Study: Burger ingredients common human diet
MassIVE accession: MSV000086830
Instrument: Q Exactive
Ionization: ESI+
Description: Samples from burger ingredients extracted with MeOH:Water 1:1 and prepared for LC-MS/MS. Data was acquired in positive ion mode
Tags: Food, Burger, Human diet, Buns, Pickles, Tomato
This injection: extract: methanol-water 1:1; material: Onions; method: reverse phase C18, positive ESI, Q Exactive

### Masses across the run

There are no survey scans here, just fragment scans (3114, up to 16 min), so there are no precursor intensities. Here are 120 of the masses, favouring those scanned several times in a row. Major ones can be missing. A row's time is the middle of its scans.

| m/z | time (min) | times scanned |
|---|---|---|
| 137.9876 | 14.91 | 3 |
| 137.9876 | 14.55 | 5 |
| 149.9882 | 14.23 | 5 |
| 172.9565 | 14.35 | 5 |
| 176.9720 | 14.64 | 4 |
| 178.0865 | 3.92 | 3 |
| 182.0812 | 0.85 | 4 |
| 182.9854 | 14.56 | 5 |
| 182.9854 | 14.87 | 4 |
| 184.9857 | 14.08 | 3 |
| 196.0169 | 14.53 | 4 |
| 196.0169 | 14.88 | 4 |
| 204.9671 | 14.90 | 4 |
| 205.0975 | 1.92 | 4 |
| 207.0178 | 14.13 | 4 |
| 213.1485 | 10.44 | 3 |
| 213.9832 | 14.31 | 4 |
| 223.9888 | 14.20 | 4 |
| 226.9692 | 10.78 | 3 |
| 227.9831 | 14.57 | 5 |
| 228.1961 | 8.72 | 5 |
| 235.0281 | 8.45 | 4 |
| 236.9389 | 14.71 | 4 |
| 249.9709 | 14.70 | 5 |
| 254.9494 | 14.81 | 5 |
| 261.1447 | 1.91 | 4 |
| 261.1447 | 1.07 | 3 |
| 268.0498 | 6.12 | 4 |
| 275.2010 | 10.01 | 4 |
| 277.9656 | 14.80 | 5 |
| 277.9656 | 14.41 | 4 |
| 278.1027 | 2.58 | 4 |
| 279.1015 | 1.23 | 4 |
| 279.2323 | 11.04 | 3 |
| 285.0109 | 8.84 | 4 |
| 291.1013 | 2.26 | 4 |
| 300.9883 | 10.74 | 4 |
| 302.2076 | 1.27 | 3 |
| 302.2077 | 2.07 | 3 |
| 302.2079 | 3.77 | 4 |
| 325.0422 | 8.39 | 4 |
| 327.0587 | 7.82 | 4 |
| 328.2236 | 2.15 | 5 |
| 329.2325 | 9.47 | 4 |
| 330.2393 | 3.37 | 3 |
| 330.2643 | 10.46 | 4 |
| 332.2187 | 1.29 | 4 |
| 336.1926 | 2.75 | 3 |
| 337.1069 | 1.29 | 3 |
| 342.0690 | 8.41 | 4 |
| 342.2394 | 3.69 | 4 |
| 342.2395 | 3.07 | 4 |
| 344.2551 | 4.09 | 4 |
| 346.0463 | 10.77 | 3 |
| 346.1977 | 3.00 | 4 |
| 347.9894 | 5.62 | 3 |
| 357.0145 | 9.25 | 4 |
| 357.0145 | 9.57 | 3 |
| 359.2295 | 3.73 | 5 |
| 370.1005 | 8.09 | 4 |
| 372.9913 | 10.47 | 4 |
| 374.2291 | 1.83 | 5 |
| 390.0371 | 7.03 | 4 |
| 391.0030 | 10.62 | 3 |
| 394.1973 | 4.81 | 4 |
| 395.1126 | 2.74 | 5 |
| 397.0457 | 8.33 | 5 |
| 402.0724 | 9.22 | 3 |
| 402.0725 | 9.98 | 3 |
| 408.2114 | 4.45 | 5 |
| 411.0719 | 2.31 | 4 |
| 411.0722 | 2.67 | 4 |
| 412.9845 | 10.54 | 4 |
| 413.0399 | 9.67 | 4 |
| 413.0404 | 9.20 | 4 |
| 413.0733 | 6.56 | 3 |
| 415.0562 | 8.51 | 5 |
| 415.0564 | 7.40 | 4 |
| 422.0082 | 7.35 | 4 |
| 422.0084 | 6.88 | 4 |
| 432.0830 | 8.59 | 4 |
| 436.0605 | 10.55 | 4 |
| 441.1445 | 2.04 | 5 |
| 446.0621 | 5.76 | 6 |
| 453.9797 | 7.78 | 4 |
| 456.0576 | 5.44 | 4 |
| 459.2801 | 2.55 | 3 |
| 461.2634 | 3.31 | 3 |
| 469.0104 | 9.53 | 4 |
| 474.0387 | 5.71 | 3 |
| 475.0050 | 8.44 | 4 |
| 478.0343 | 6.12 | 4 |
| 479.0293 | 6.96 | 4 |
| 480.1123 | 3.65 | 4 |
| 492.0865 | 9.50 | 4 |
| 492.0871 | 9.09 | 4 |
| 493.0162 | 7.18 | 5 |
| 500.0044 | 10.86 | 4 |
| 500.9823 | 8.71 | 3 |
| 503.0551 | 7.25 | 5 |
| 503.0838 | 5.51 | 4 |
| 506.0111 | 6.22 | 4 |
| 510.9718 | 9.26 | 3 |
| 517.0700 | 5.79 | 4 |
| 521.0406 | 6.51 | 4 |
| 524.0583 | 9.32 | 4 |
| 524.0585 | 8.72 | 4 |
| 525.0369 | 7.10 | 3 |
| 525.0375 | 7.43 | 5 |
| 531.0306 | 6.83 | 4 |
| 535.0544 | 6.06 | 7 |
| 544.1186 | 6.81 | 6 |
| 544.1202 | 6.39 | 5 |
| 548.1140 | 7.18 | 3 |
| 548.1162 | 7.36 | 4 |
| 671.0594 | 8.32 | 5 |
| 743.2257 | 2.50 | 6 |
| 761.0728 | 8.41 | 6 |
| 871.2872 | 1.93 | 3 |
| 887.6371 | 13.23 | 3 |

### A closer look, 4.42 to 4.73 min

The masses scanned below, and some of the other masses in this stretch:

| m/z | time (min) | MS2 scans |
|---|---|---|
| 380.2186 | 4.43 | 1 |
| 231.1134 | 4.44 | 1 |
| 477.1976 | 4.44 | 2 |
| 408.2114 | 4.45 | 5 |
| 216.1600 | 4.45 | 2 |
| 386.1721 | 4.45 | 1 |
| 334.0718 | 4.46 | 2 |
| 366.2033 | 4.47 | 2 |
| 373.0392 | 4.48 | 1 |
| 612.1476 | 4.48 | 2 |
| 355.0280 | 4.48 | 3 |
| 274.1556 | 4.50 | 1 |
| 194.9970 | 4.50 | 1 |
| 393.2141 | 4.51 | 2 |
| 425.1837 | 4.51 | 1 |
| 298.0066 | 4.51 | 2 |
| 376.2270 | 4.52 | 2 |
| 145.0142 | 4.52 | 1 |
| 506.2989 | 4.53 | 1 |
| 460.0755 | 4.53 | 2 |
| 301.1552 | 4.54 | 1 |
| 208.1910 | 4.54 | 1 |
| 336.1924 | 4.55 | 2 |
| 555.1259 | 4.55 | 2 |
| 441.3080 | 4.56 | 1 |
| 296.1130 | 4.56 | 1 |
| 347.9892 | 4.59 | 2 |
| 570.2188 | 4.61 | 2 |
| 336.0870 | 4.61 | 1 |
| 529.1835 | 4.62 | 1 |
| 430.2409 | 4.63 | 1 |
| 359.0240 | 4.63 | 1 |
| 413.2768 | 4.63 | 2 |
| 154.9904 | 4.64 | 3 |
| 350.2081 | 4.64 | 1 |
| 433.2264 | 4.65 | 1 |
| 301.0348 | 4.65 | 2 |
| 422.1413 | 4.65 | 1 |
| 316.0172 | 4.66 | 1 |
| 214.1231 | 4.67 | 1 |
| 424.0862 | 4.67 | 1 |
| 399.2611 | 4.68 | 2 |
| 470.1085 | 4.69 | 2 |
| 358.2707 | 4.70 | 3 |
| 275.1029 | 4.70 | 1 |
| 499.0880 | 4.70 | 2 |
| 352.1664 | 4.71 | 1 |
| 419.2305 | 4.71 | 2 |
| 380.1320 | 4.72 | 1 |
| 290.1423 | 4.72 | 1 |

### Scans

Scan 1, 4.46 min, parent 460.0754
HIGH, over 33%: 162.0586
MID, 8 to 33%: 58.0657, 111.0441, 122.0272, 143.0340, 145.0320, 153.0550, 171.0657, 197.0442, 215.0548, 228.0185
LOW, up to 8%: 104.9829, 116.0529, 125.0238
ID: Small ions: 171.0657 C8H11O4+, 153.0550 C8H9O3+, 143.0340 C6H7O4+, 125.0238 C6H5O3+, 111.0441 C6H7O2+, 58.0657 C3H8N+. Formula: undetermined. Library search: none.

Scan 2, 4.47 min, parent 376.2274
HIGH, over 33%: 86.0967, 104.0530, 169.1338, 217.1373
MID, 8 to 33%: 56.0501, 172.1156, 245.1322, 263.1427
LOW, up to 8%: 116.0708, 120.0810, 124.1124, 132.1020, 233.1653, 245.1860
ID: Best formula C17H33N3O4S as [M+H]+; not identified further.
Fragment ions: m/z 263.1427 C11H23N2O3S+ loss of C6H11NO | m/z 245.1322 C11H21N2O2S+ loss of C6H13NO2 | m/z 217.1373 C10H21N2OS+ loss of C7H13NO3 | m/z 172.1156 C9H18NS+ | m/z 169.1338 C9H17N2O+ | m/z 132.1020 C6H14NO2+ | m/z 124.1124 C8H14N+ | m/z 120.0810 C8H10N+ | m/z 116.0708 C5H10NO2+ | m/z 104.0530 C4H10NS+ | m/z 86.0967 C5H12N+ | m/z 56.0501 C3H6N+

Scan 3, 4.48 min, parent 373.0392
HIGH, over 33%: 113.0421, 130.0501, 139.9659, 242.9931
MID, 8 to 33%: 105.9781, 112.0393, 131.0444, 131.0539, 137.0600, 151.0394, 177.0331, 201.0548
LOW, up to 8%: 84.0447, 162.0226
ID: Small ions: 137.0600 C8H9O2+, 130.0501 C5H8NO3+, 112.0393 C5H6NO2+, 84.0447 C4H6NO+. Formula: undetermined. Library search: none.

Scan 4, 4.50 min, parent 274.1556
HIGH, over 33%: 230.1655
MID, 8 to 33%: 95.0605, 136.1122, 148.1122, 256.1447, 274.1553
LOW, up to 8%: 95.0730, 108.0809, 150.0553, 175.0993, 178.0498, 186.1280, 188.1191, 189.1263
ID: Composition C15H20N3O2+; not identified further. Estimated probability 0.99.
Fragment ions: m/z 274.1553 C15H20N3O2+ precursor | m/z 256.1447 C15H18N3O+ loss of H2O | m/z 230.1655 C14H20N3+ loss of CO2 | m/z 148.1122 C10H14N+ loss of C5H6N2O2 | m/z 136.1122 C9H14N+ loss of C6H6N2O2 | m/z 95.0605 C5H7N2+ loss of C10H13NO2

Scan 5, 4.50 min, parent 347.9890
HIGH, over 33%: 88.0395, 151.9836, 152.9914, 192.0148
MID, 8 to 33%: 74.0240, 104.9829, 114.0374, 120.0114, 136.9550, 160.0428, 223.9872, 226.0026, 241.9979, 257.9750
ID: Small ions: 88.0395 C3H6NO2+, 74.0240 C2H4NO2+. Formula: undetermined. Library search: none.

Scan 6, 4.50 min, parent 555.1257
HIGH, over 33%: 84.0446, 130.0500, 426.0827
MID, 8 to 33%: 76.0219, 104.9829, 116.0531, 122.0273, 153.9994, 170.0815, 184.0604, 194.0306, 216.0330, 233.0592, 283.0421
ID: Mass differences fit C5H7NO3 to 426.0827. Small ions: 170.0815 C8H12NO3+, 130.0500 C5H8NO3+, 84.0446 C4H6NO+. Tentative formulas, best first: C27H27N2O7S2+ 0.21. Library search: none.

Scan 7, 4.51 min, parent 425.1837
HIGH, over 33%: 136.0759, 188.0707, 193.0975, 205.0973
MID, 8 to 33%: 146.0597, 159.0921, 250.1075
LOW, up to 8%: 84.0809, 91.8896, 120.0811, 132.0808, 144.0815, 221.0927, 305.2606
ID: Small ions: 159.0921 C10H11N2+, 136.0759 C8H10NO+. Tentative formulas, best first: C20H30N2O6P+ 0.13. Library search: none.

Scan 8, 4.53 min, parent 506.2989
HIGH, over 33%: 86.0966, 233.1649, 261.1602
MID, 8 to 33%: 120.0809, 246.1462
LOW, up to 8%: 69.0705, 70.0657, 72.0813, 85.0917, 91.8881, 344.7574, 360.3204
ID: Small ions: 120.0809 C8H10N+, 86.0966 C5H12N+, 72.0813 C4H10N+, 70.0657 C4H8N+. Formula: undetermined. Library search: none.

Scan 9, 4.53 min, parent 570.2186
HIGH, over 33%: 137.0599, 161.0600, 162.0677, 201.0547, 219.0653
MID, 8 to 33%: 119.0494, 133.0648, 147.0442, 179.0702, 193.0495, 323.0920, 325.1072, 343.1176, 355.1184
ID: Composition C26H36NO13+; not identified further. Estimated probability 0.99.
Fragment ions: m/z 343.1176 C19H19O6+ | m/z 219.0653 C12H11O4+ | m/z 201.0547 C12H9O3+ | m/z 193.0495 C10H9O4+ | m/z 179.0702 C10H11O3+ | m/z 162.0677 C10H10O2+• | m/z 161.0600 C10H9O2+ | m/z 147.0442 C9H7O2+ | m/z 137.0599 C8H9O2+ | m/z 133.0648 C9H9O+ | m/z 119.0494 C8H7O+

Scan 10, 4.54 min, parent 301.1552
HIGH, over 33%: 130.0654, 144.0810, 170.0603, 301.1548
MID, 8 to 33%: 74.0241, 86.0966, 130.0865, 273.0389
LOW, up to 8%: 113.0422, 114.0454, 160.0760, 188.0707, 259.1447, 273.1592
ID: Composition C17H21N2O3+; not identified further. Estimated probability 0.99.
Fragment ions: m/z 301.1548 C17H21N2O3+ precursor | m/z 273.1592 C16H21N2O2+ loss of CO | m/z 170.0603 C11H8NO+ loss of C6H13NO2 | m/z 160.0760 C10H10NO+ loss of C7H11NO2 | m/z 144.0810 C10H10N+ loss of C7H11NO3 | m/z 130.0865 C6H12NO2+ loss of C11H9NO | m/z 130.0654 C9H8N+ loss of C8H13NO3 | m/z 86.0966 C5H12N+ | m/z 74.0241 C2H4NO2+

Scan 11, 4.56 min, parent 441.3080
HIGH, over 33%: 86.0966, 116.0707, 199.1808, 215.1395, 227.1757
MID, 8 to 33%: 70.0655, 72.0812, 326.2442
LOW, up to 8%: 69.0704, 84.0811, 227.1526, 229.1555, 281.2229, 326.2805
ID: Likely formula C22H40N4O5 ([M+H]+, ion C22H41N4O5+). Estimated probability 1.00.
Fragment ions: m/z 326.2442 C17H32N3O3+ loss of C5H9NO2 | m/z 281.2229 C16H29N2O2+ loss of C6H12N2O3 | m/z 227.1757 C12H23N2O2+ | m/z 215.1395 C10H19N2O3+ | m/z 199.1808 C11H23N2O+ | m/z 116.0707 C5H10NO2+ | m/z 86.0966 C5H12N+ | m/z 72.0812 C4H10N+ | m/z 70.0655 C4H8N+

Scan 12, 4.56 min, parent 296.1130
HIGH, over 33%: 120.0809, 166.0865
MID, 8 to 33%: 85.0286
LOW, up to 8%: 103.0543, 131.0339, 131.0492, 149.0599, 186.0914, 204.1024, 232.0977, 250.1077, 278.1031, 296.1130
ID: Likely formula C14H17NO6 ([M+H]+, ion C14H18NO6+). Estimated probability 0.99. Class: Carboxylic acids and derivatives.
Fragment ions: m/z 296.1130 C14H18NO6+ precursor | m/z 250.1077 C13H16NO4+ loss of CH2O2 | m/z 166.0865 C9H12NO2+ loss of C5H6O4 | m/z 131.0339 C5H7O4+ loss of C9H11NO2 | m/z 120.0809 C8H10N+ loss of C6H8O6 | m/z 85.0286 C4H5O2+
Structure candidates for C14H17NO6 [M+H]+, most likely first: O=C(CCC(O)C(=O)O)NC(Cc1ccccc1)C(=O)O (in silico) (0.20) | 2-[[(1R)-1-carboxy-2-phenylethyl]amino]pentanedioic acid, O=C(O)CCC(NC(Cc1ccccc1)C(=O)O)C(=O)O (0.03) | something else (0.77)

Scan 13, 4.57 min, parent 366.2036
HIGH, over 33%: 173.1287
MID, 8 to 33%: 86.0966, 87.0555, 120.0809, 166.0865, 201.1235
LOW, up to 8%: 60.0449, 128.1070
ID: Tentatively Ser-Leu-Phe, CC(C)CC(NC(=O)C(N)CO)C(=O)NC(Cc1ccccc1)C(=O)O or a related isomer (C18H27N3O5, [M+H]+). Estimated probability 0.53. Class: Polypeptides.
Fragment ions: m/z 201.1235 C9H17N2O3+ loss of C9H11NO2 | m/z 173.1287 C8H17N2O2+ loss of C10H11NO3 | m/z 166.0865 C9H12NO2+ | m/z 120.0809 C8H10N+ | m/z 87.0555 C3H7N2O+ | m/z 86.0966 C5H12N+ | m/z 60.0449 C2H6NO+
Structure candidates for C18H27N3O5 [M+H]+, most likely first: Ser-Leu-Phe, CC(C)CC(NC(=O)C(N)CO)C(=O)NC(Cc1ccccc1)C(=O)O (0.26) | Ser-Ile-Phe, CCC(C)C(NC(=O)C(N)CO)C(=O)NC(Cc1ccccc1)C(=O)O (0.07) | something else (0.67)

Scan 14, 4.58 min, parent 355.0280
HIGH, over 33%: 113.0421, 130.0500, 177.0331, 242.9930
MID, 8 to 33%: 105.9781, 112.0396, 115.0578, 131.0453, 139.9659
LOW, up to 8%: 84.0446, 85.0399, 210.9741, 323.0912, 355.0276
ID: Small ions: 130.0500 C5H8NO3+, 112.0396 C5H6NO2+, 85.0399 C3H5N2O+, 84.0446 C4H6NO+. Formula: undetermined. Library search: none.

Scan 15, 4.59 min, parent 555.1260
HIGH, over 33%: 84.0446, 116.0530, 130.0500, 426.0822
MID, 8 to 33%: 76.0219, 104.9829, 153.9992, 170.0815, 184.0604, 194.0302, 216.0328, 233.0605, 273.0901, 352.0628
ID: Mass differences fit C5H7NO3 to 426.0822. Small ions: 170.0815 C8H12NO3+, 130.0500 C5H8NO3+, 84.0446 C4H6NO+. Tentative formulas, best first: C27H27N2O7S2+ 0.29. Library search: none.

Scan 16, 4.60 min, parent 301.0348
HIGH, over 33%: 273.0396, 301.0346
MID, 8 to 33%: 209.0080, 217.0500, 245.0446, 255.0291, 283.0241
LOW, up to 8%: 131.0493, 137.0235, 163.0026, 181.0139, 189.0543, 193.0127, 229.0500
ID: Composition C15H9O7+; not identified further. Estimated probability 0.99.
Fragment ions: m/z 301.0346 C15H9O7+ precursor | m/z 273.0396 C14H9O6+ loss of CO | m/z 245.0446 C13H9O5+ loss of C2O2 | m/z 217.0500 C12H9O4+ loss of C3O3 | m/z 209.0080 C9H5O6+ loss of C6H4O

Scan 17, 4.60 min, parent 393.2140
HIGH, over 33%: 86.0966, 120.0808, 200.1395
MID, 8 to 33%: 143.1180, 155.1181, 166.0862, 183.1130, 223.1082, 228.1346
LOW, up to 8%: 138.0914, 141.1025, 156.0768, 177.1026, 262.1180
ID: Tentatively Asn-Ile-Phe, CCC(C)C(NC(=O)C(N)CC(N)=O)C(=O)NC(Cc1ccccc1)C(=O)O or a related isomer (C19H28N4O5, [M+H]+). Estimated probability 0.52. Class: Polypeptides.
Fragment ions: m/z 262.1180 C13H16N3O3+ loss of C6H13NO2 | m/z 228.1346 C10H18N3O3+ loss of C9H11NO2 | m/z 223.1082 C11H15N2O3+ loss of C8H14N2O2 | m/z 200.1395 C9H18N3O2+ loss of C10H11NO3 | m/z 183.1130 C9H15N2O2+ | m/z 177.1026 C10H13N2O+ | m/z 166.0862 C9H12NO2+ | m/z 156.0768 C6H10N3O2+ | m/z 155.1181 C8H15N2O+ | m/z 143.1180 C7H15N2O+ | m/z 141.1025 C7H13N2O+ | m/z 138.0914 C8H12NO+ | m/z 120.0808 C8H10N+ | m/z 86.0966 C5H12N+
Structure candidates for C19H28N4O5 [M+H]+, most likely first: Asn-Ile-Phe, CCC(C)C(NC(=O)C(N)CC(N)=O)C(=O)NC(Cc1ccccc1)C(=O)O (0.10) | Asn-Leu-Phe, CC(C)CC(NC(=O)C(N)CC(N)=O)C(=O)NC(Cc1ccccc1)C(=O)O (0.08) | something else (0.82)

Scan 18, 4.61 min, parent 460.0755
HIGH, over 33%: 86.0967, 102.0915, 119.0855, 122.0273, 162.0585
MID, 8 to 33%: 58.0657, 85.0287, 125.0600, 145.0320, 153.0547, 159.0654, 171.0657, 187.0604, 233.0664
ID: Small ions: 171.0657 C8H11O4+, 159.0654 C7H11O4+, 153.0547 C8H9O3+, 125.0600 C7H9O2+, 119.0855 C9H11+, 102.0915 C5H12NO+, 86.0967 C5H12N+, 85.0287 C4H5O2+, 58.0657 C3H8N+. Formula: undetermined. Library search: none.

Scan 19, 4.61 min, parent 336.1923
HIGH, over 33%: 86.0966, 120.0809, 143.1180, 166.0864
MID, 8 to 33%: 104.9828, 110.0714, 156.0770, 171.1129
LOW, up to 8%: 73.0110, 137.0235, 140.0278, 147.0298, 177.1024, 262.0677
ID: Likely formula C17H25N3O4 ([M+H]+, ion C17H26N3O4+). Estimated probability 0.96.
Fragment ions: m/z 171.1129 C8H15N2O2+ loss of C9H11NO2 | m/z 166.0864 C9H12NO2+ loss of C8H14N2O2 | m/z 156.0770 C6H10N3O2+ loss of C11H16O2 | m/z 143.1180 C7H15N2O+ loss of C10H11NO3 | m/z 120.0809 C8H10N+ | m/z 110.0714 C5H8N3+ | m/z 86.0966 C5H12N+
Structure candidates for C17H25N3O4 [M+H]+, most likely first: Gly-Leu-Phe, CC(C)CC(NC(=O)CN)C(=O)NC(Cc1ccccc1)C(=O)O (0.20) | Leu-Gly-Phe, CC(C)CC(N)C(=O)NCC(=O)NC(Cc1ccccc1)C(=O)O (0.05) | Val-Ala-Phe, CC(NC(=O)C(N)C(C)C)C(=O)NC(Cc1ccccc1)C(=O)O (0.04) | something else (0.71)

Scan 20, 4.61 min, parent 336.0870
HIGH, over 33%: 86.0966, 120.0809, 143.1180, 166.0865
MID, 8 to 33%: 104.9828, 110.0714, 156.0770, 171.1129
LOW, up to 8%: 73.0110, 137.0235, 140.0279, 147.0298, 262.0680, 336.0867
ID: Small ions: 171.1129 C8H15N2O2+, 156.0770 C6H10N3O2+, 143.1180 C7H15N2O+, 120.0809 C8H10N+, 110.0714 C5H8N3+, 86.0966 C5H12N+. Tentative formulas, best first: C11H18N3O7S+ 0.14. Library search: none.

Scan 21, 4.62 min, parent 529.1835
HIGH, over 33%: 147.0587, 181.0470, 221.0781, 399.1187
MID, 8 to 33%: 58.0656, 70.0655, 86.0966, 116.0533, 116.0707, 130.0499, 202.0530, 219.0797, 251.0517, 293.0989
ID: Small ions: 130.0499 C5H8NO3+, 116.0707 C5H10NO2+, 86.0966 C5H12N+, 70.0655 C4H8N+, 58.0656 C3H8N+. Tentative formulas, best first: C27H33N2O5S2+ 0.11. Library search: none.

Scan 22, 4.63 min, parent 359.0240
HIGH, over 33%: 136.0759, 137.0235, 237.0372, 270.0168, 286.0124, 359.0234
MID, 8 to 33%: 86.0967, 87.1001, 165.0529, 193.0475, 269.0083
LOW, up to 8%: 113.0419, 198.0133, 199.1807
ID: Small ions: 136.0759 C8H10NO+, 86.0967 C5H12N+. Formula: undetermined. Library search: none.

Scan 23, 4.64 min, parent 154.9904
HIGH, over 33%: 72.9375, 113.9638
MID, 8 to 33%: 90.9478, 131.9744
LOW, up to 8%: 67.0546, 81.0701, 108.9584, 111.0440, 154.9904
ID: Reads as inorganic or metal-containing ion. Estimated probability 0.80.

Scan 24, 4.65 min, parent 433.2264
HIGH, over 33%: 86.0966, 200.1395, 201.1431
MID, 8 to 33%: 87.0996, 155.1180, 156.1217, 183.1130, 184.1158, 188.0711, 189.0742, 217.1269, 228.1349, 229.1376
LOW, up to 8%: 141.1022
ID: Small ions: 155.1180 C8H15N2O+, 141.1022 C7H13N2O+, 86.0966 C5H12N+. Formula: undetermined. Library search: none.

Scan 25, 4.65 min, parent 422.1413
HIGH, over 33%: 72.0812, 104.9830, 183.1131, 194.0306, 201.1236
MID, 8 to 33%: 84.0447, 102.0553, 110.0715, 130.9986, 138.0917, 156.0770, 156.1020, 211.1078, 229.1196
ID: Small ions: 156.1020 C8H14NO2+, 156.0770 C6H10N3O2+, 138.0917 C8H12NO+, 110.0715 C5H8N3+, 102.0553 C4H8NO2+, 84.0447 C4H6NO+, 72.0812 C4H10N+. Formula: undetermined. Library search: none.

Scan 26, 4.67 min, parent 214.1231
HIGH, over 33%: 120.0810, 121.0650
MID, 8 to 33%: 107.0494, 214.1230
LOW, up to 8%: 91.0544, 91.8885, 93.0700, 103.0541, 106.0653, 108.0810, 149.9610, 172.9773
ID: Composition C14H16NO+; not identified further. Estimated probability 1.00. Class: Stilbenes.
Fragment ions: m/z 214.1230 C14H16NO+ precursor | m/z 121.0650 C8H9O+ loss of C6H7N | m/z 120.0810 C8H10N+ loss of C6H6O | m/z 107.0494 C7H7O+ loss of C7H9N | m/z 106.0653 C7H8N+ loss of C7H8O | m/z 93.0700 C7H9+ loss of C7H7NO

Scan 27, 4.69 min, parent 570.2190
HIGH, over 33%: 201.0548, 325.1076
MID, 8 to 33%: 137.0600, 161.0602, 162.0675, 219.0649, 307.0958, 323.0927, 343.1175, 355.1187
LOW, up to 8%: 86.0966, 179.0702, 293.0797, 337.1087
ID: Likely formula C26H32O13 ([M+NH4]+, ion C26H36NO13+). Estimated probability 0.98.
Fragment ions: m/z 343.1175 C19H19O6+ | m/z 219.0649 C12H11O4+ | m/z 201.0548 C12H9O3+ | m/z 179.0702 C10H11O3+ | m/z 162.0675 C10H10O2+• | m/z 161.0602 C10H9O2+ | m/z 137.0600 C8H9O2+
Structure candidates for C26H32O13 [M+NH4]+, most likely first: COc1cc(C=CC(=O)O)ccc1OC(CO)C(O)c1ccc(OC2OC(CO)C(O)C(O)C2O)c(OC)c1 (0.08) | COc1cc(C(OC2OC(CO)C(O)C(O)C2O)C(CO)Oc2ccc(C=CC(=O)O)cc2OC)ccc1O (in silico) (0.05) | something else (0.87)

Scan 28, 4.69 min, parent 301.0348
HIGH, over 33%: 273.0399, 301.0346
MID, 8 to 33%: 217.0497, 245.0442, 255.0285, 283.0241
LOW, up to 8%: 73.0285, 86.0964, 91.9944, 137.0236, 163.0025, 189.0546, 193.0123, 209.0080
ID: Composition C15H9O7+; not identified further. Estimated probability 0.99.
Fragment ions: m/z 301.0346 C15H9O7+ precursor | m/z 273.0399 C14H9O6+ loss of CO | m/z 245.0442 C13H9O5+ loss of C2O2 | m/z 217.0497 C12H9O4+ loss of C3O3 | m/z 209.0080 C9H5O6+ loss of C6H4O | m/z 137.0236 C7H5O3+ loss of C8H4O4

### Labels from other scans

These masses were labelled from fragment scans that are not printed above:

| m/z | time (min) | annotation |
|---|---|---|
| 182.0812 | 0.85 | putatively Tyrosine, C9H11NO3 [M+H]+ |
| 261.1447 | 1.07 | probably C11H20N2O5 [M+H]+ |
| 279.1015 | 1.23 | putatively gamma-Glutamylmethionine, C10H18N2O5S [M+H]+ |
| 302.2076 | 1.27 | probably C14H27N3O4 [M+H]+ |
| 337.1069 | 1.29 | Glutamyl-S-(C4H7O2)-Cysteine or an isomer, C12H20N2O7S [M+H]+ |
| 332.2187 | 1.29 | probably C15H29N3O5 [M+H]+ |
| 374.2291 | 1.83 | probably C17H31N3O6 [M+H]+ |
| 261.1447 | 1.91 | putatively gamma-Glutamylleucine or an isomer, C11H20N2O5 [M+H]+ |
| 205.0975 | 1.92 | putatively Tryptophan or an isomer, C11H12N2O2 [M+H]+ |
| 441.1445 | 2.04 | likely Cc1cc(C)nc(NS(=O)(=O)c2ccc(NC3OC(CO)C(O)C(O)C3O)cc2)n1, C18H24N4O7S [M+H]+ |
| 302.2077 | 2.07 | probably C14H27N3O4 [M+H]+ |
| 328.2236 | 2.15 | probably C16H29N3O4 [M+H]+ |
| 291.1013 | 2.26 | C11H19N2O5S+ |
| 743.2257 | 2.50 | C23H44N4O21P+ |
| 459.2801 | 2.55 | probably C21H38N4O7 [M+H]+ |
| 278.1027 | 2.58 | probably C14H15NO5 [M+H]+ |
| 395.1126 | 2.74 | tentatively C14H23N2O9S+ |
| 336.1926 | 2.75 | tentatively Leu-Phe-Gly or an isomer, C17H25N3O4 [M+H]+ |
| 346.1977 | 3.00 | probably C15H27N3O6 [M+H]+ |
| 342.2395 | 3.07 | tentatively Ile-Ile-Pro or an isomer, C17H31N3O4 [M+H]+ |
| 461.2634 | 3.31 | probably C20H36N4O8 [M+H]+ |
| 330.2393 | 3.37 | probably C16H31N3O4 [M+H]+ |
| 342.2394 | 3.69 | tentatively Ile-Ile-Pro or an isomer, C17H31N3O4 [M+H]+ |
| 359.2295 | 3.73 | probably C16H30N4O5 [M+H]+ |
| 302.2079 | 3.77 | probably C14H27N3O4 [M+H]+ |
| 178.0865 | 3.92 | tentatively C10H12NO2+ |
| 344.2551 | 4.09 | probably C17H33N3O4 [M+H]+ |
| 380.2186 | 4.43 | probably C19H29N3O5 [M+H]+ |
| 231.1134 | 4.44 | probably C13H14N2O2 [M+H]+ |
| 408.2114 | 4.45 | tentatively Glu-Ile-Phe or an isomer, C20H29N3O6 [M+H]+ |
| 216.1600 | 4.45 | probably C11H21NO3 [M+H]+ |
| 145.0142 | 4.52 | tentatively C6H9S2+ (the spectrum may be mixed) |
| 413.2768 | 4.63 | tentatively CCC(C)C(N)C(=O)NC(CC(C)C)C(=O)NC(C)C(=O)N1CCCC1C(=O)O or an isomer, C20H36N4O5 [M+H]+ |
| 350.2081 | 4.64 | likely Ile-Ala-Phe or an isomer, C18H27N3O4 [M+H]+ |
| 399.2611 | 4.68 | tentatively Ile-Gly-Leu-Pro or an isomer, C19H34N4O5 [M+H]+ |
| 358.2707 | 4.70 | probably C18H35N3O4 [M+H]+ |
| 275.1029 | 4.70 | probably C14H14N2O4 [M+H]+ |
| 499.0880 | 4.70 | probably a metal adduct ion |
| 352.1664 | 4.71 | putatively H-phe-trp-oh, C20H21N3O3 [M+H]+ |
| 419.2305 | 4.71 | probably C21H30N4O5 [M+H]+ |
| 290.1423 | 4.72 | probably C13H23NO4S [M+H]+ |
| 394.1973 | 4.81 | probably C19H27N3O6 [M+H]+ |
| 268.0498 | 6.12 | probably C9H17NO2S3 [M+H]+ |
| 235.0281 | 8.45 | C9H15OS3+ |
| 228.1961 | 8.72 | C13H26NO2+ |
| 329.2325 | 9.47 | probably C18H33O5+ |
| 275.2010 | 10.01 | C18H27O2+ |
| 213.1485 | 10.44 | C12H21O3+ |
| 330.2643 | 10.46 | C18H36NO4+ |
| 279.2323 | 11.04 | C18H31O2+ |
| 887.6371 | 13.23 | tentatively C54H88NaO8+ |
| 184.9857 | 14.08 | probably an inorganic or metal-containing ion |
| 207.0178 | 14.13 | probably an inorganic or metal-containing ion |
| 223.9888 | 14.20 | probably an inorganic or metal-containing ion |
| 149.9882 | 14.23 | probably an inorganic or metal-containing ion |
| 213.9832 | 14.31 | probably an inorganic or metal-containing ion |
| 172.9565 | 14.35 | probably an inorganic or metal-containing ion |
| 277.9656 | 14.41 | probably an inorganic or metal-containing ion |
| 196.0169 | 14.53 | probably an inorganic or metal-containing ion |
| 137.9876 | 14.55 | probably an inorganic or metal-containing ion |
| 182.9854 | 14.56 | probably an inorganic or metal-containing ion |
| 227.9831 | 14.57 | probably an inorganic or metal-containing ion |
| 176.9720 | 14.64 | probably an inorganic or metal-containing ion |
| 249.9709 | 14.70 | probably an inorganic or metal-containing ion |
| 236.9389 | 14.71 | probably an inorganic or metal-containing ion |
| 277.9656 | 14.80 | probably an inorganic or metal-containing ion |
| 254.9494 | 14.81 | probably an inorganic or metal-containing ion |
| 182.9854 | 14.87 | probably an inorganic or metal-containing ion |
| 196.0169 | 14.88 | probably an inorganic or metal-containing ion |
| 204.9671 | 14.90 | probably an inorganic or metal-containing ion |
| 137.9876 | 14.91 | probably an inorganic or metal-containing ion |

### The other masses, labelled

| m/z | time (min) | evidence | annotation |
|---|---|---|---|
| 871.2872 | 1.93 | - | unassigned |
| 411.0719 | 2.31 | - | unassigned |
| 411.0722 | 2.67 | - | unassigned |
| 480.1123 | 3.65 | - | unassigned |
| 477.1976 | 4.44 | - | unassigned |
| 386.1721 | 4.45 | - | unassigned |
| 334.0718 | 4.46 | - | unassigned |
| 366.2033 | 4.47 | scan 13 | tentatively Ser-Leu-Phe or an isomer, C18H27N3O5 [M+H]+ |
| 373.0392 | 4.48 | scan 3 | unassigned |
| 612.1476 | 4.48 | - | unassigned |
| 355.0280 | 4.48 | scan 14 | unassigned |
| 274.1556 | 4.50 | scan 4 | C15H20N3O2+ |
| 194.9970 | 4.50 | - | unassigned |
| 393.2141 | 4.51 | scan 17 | tentatively Asn-Ile-Phe or an isomer, C19H28N4O5 [M+H]+ |
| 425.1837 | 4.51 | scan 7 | unassigned |
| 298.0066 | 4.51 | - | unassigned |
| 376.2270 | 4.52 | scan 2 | probably C17H33N3O4S [M+H]+ |
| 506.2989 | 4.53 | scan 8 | unassigned |
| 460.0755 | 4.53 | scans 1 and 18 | unassigned |
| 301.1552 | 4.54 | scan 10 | C17H21N2O3+ |
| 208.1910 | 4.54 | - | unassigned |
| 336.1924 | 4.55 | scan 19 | probably C17H25N3O4 [M+H]+ |
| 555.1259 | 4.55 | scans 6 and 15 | unassigned |
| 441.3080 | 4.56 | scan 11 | probably C22H40N4O5 [M+H]+ |
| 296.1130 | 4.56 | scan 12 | probably C14H17NO6 [M+H]+ |
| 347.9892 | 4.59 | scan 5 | unassigned |
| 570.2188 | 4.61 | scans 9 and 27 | probably C26H32O13 [M+NH4]+ |
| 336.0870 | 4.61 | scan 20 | unassigned |
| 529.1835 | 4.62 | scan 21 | unassigned |
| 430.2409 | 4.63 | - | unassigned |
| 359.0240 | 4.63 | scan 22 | unassigned |
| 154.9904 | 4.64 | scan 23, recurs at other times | probably an inorganic or metal-containing ion (perhaps background, or a peak's tail) |
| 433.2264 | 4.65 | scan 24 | unassigned |
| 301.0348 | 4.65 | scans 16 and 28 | C15H9O7+ |
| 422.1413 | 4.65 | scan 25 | unassigned |
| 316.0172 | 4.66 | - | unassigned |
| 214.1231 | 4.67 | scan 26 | C14H16NO+ |
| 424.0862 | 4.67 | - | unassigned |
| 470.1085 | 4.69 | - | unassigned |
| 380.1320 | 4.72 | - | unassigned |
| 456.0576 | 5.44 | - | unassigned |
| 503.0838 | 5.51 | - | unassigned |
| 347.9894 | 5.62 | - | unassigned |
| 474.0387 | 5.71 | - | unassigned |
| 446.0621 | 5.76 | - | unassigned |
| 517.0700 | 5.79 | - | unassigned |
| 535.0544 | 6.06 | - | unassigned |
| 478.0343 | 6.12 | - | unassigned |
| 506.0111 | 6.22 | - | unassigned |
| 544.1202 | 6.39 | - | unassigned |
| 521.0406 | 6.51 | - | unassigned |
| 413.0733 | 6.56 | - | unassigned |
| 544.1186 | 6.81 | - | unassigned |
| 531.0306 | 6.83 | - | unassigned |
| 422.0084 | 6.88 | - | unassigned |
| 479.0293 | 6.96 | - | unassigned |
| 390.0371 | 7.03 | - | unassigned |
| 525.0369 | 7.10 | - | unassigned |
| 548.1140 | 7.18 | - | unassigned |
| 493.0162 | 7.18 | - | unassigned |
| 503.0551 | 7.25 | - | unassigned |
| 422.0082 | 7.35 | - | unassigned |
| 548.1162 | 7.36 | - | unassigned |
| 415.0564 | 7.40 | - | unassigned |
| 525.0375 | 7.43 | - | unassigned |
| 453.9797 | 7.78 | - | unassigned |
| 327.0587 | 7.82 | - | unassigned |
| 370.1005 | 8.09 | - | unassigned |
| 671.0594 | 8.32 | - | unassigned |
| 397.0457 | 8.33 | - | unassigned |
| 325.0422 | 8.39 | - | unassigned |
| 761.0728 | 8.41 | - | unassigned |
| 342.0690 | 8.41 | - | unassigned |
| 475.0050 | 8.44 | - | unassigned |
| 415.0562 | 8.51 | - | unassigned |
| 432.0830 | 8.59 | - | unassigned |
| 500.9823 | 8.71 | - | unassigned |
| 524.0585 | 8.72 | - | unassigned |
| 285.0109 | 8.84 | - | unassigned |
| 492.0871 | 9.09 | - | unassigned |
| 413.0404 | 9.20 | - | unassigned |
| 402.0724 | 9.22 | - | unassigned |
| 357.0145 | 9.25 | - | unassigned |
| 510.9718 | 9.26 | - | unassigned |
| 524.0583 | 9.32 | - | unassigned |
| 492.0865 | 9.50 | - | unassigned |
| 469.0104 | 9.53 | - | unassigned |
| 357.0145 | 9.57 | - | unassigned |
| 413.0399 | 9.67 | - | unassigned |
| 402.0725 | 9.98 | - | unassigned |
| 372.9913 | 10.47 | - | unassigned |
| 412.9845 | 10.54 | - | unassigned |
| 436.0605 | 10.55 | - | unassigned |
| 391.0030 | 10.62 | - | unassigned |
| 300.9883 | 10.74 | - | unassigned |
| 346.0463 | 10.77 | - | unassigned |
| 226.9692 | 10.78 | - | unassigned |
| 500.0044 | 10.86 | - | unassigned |